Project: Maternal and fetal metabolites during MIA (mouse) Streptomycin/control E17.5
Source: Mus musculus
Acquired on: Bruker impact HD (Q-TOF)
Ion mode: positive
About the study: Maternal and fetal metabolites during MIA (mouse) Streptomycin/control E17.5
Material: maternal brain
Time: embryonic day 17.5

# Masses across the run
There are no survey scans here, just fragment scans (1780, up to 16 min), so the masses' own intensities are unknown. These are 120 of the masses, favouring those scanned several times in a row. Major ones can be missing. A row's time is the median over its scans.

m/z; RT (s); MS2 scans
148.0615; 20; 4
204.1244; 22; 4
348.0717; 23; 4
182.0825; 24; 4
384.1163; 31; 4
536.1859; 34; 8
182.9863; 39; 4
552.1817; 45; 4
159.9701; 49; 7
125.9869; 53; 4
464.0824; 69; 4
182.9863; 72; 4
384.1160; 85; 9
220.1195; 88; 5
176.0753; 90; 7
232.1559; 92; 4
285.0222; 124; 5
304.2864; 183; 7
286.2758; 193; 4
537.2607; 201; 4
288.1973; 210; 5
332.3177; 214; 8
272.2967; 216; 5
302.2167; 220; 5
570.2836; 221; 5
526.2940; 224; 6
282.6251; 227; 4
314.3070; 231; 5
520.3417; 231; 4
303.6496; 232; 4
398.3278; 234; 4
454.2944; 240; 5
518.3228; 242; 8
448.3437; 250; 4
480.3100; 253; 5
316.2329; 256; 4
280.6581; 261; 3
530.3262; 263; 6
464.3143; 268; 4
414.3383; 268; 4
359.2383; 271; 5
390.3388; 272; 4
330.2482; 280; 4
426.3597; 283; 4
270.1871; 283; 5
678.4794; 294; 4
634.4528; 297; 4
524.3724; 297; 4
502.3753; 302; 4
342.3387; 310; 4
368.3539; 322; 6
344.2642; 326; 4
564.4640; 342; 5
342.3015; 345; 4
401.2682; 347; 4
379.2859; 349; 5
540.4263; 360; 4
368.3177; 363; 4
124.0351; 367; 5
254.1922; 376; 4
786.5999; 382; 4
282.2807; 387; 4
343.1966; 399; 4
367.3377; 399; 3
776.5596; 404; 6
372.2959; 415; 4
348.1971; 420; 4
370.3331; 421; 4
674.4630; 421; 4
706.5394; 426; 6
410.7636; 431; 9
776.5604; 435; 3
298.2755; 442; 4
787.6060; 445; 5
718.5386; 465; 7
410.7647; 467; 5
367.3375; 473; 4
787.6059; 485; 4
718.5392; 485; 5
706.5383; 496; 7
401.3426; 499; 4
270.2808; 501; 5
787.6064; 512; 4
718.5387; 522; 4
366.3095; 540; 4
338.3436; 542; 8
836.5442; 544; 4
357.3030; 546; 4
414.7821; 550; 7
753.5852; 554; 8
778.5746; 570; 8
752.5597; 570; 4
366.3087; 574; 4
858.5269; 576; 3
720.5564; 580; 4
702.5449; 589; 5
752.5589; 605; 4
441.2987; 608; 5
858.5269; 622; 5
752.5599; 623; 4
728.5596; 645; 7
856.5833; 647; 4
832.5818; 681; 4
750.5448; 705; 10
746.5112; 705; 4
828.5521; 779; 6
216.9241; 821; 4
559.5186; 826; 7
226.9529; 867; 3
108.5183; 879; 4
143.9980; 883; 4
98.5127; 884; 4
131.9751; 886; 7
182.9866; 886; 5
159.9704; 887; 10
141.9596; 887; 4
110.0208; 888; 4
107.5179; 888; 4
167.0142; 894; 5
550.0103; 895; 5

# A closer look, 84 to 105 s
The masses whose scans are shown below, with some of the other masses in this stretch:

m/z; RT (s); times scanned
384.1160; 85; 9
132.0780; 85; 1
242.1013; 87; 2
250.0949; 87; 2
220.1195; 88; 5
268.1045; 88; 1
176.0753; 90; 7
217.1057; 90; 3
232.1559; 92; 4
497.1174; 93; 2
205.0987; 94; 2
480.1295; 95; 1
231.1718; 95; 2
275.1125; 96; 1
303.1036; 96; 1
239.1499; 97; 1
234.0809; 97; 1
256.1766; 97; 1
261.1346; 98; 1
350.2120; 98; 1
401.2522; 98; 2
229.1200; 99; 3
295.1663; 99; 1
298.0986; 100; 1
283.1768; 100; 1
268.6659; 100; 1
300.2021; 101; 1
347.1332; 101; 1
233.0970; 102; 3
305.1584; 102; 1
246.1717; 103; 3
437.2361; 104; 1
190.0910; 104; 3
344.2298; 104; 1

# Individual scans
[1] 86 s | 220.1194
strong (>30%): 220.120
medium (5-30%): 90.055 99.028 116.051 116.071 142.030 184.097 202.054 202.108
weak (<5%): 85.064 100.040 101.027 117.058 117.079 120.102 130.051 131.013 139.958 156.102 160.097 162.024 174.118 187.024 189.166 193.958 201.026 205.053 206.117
Ion formula probably C9H18NO5+. A better scan would help confirm this.
Ranked candidates for C9H17NO5 [M+H]+:
  0.24 pantothenic acid, CC(C)(CO)C(O)C(=O)NCCC(=O)O
  0.76 other
Assigned peaks:
  m/z 90.055 C3H8NO2+
  m/z 100.040 C4H6NO2+
  m/z 116.051 C8H6N+
  m/z 116.071 C5H10NO2+
  m/z 117.058 C8H7N+•
  m/z 120.102 C5H14NO2+
  m/z 130.051 C5H8NO3+ loss of C4H10O2
  m/z 156.102 C8H14NO2+ loss of CH2O2 + H2O
  m/z 160.097 C7H14NO3+ loss of C2H4O2
  m/z 184.097 C9H14NO3+ loss of 2 H2O
  m/z 202.108 C9H16NO4+ loss of H2O
  m/z 220.120 precursor

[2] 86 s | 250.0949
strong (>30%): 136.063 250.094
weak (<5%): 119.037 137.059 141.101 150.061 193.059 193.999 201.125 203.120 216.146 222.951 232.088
Ion C10H12N5O3+, likely [M+H]+ of C10H11N5O3; structure open.
Ranked candidates for C10H11N5O3 [M+H]+:
  0.10 Nc1ncnc2c1ncn2C1OC(CO)C=C1O
  0.06 Nc1ncnc2c1ncn2C1C=C(O)C(CO)O1 (in silico)
  0.03 Nc1ncnc2c1ncn2C1OC(CO)C2OC21
  0.81 other
Assigned peaks:
  m/z 136.063 C5H6N5+
  m/z 250.094 precursor

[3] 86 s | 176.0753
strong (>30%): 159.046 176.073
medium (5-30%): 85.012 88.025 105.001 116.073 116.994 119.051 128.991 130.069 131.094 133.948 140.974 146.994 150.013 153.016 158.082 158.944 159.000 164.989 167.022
Precursor loses CH2O2 to 130.069, C3H9NO2 to 85.012.

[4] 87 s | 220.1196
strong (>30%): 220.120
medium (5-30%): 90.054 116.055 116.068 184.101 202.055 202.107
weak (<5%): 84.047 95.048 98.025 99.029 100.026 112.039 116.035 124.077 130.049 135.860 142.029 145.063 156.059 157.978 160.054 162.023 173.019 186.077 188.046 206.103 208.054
Ion formula probably C10H14N5O+.

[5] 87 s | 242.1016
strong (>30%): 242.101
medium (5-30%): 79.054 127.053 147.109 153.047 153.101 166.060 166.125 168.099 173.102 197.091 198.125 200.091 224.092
Ion formula probably C9H17NNaO5+. This ion alone may not settle the call.

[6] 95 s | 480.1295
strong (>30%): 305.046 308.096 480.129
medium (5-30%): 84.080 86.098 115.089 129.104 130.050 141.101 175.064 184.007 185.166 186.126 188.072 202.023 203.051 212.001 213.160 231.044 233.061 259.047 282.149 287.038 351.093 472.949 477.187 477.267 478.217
Ion C17H26N3O11S+, likely [M+H]+ of C17H25N3O11S; structure open. A better scan would help confirm this.
Assigned peaks:
  m/z 130.050 C5H8NO3+
  m/z 175.064 C10H9NO2+•
  m/z 184.007 C7H6NO3S+
  m/z 185.166 C10H21N2O+
  m/z 188.072 C11H10NO2+
  m/z 202.023 C6H6N2O6+•
  m/z 212.001 C8H6NO4S+
  m/z 213.160 C11H21N2O2+
  m/z 259.047 C10H11O8+
  m/z 287.038 C15H11O4S+
  m/z 305.046 C10H13N2O7S+
  m/z 308.096 C15H18NO4S+
  m/z 351.093 C13H19O11+
  m/z 480.129 precursor

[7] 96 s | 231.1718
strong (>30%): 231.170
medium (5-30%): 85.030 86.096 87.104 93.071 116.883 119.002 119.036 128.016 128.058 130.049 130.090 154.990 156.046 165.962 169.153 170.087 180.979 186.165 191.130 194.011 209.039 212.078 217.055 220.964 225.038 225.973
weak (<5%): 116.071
Ion formula probably C11H23N2O3+. A better scan would help confirm this.

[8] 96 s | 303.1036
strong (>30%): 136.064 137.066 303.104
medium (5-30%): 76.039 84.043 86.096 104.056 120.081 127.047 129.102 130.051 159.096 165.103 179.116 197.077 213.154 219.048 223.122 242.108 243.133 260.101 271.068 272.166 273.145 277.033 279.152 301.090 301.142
Fragments with one fitting formula: 86.096 C5H12N+, 76.039 C2H6NO2+. Possible markers: 86.096 (leucine or isoleucine immonium).

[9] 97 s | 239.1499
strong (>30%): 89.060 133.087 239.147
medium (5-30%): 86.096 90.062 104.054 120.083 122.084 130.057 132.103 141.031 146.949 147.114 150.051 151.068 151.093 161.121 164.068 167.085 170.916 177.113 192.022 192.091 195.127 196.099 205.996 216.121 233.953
Fragments with one fitting formula: 133.087 C6H13O3+, 89.060 C4H9O2+, 86.096 C5H12N+. Possible markers: 133.087 (polyethylene glycol unit), 89.060 (polyethylene glycol unit), 86.096 (leucine or isoleucine immonium).

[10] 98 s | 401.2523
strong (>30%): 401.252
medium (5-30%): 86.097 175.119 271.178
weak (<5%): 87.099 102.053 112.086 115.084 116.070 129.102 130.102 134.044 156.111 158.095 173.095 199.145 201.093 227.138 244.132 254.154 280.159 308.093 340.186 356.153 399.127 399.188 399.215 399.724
Fragments with one fitting formula: 116.070 C5H10NO2+, 112.086 C5H10N3+, 86.097 C5H12N+. Possible markers: 86.097 (leucine or isoleucine immonium).

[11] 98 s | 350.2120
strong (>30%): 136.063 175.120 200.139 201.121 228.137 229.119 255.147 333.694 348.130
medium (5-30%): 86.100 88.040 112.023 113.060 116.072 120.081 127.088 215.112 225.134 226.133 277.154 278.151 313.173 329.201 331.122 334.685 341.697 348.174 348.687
Fragments with one fitting formula: 120.081 C8H10N+, 116.072 C5H10NO2+, 88.040 C3H6NO2+. Possible markers: 120.081 (phenylalanine immonium).

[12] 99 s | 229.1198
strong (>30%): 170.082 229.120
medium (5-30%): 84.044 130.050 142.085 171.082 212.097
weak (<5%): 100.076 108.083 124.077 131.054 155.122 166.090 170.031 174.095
Ion formula probably C10H17N2O4+. The call may need more than this one scan.
Assigned peaks:
  m/z 84.044 C4H6NO+
  m/z 100.076 C5H10NO+
  m/z 130.050 C5H8NO3+ loss of C5H9NO
  m/z 170.082 C8H12NO3+ loss of C2H5NO
  m/z 229.120 precursor

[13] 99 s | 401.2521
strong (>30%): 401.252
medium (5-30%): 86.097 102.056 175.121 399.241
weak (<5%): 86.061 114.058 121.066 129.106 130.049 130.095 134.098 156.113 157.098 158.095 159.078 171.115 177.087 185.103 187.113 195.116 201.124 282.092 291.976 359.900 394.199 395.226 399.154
Fragments with one fitting formula: 157.098 C7H13N2O2+, 156.113 C7H14N3O+, 102.056 C4H8NO2+, 86.097 C5H12N+. Possible markers: 86.097 (leucine or isoleucine immonium).

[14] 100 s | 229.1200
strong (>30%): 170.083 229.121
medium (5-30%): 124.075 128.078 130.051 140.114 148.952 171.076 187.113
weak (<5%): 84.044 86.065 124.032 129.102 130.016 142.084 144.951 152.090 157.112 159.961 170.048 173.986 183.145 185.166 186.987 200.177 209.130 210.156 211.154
Fragments with one fitting formula: 171.076 C7H11N2O3+, 84.044 C4H6NO+.

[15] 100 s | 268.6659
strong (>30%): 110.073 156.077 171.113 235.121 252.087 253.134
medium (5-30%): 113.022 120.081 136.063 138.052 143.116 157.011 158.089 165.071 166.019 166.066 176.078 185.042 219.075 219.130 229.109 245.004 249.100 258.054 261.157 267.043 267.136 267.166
Unassigned.

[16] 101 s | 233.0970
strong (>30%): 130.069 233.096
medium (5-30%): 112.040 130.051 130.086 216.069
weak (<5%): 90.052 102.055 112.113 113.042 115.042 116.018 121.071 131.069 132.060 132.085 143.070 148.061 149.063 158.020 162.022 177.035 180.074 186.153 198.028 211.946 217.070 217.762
Ion C9H17N2O3S+, likely [M+H]+ of C9H16N2O3S; structure open.
Ranked candidates for C9H16N2O3S [M+H]+:
  0.06 C=CCCSCC(N)C(=O)NCC(=O)O (in silico)
  0.04 CC1(C)CSCC(C(=O)NCC(=O)O)N1 (in silico)
  0.90 other
Assigned peaks:
  m/z 102.055 C4H8NO2+
  m/z 112.040 C5H6NO2+
  m/z 112.113 C7H14N+
  m/z 130.051 C5H8NO3+
  m/z 130.069 C6H12NS+
  m/z 130.086 C6H12NO2+
  m/z 132.085 C6H14NS+
  m/z 143.070 C7H11O3+ loss of C2H6N2S
  m/z 162.022 C5H8NO3S+ loss of C4H9N
  m/z 216.069 C9H14NO3S+ loss of NH3
  m/z 233.096 precursor

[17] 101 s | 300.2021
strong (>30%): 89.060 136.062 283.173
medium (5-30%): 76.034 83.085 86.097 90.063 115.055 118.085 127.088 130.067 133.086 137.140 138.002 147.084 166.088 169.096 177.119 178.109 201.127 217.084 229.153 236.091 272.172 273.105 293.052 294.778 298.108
Ion formula probably C12H30NO7+. The call may need more than this one scan.

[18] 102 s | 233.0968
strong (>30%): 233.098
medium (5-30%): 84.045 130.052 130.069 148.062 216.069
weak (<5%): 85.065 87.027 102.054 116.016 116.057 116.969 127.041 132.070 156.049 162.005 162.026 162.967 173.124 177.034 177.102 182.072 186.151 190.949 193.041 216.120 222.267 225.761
Formula candidates: C9H17N2O3S+, score 0.68. The first would be C9H16N2O3S as [M+H]+. Assuming C9H17N2O3S+: fragment formulas: 216.069 C9H14NO3S+, 156.049 C7H10NOS+, 130.069 C6H12NS+, 116.016 C4H6NOS+, 102.054 C4H8NO2+, 87.027 C4H7S+, 85.065 C5H9O+, 84.045 C4H6NO+. Precursor loses NH3 to 216.069, C4H8 to 177.034.

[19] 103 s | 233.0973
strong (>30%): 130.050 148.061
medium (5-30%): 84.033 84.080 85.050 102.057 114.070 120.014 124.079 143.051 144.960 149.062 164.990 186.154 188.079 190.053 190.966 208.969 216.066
Fragments with one fitting formula: 130.050 C5H8NO3+.

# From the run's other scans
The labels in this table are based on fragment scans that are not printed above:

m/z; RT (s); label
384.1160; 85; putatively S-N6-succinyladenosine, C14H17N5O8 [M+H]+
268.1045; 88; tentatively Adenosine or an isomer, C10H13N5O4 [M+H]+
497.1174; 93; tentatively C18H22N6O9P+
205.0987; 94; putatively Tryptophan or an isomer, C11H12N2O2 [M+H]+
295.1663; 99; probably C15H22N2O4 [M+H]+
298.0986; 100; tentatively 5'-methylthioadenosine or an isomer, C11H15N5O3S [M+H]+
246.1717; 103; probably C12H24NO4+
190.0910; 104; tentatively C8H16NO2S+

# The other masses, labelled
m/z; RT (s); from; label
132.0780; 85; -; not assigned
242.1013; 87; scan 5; tentatively C9H17NNaO5+
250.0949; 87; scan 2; probably C10H11N5O3 [M+H]+
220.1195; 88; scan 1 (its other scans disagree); tentatively C9H18NO5+
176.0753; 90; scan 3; not assigned
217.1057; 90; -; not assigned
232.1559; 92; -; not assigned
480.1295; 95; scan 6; probably C17H25N3O11S [M+H]+
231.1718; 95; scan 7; tentatively C11H23N2O3+
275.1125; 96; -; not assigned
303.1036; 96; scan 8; not assigned
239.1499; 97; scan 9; not assigned
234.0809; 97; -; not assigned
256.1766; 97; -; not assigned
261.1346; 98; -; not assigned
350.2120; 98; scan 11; not assigned
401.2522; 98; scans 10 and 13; not assigned
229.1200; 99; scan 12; tentatively C10H17N2O4+
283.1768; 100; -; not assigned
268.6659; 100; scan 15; not assigned
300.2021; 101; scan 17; tentatively C12H30NO7+
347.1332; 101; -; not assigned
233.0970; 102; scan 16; probably C9H16N2O3S [M+H]+
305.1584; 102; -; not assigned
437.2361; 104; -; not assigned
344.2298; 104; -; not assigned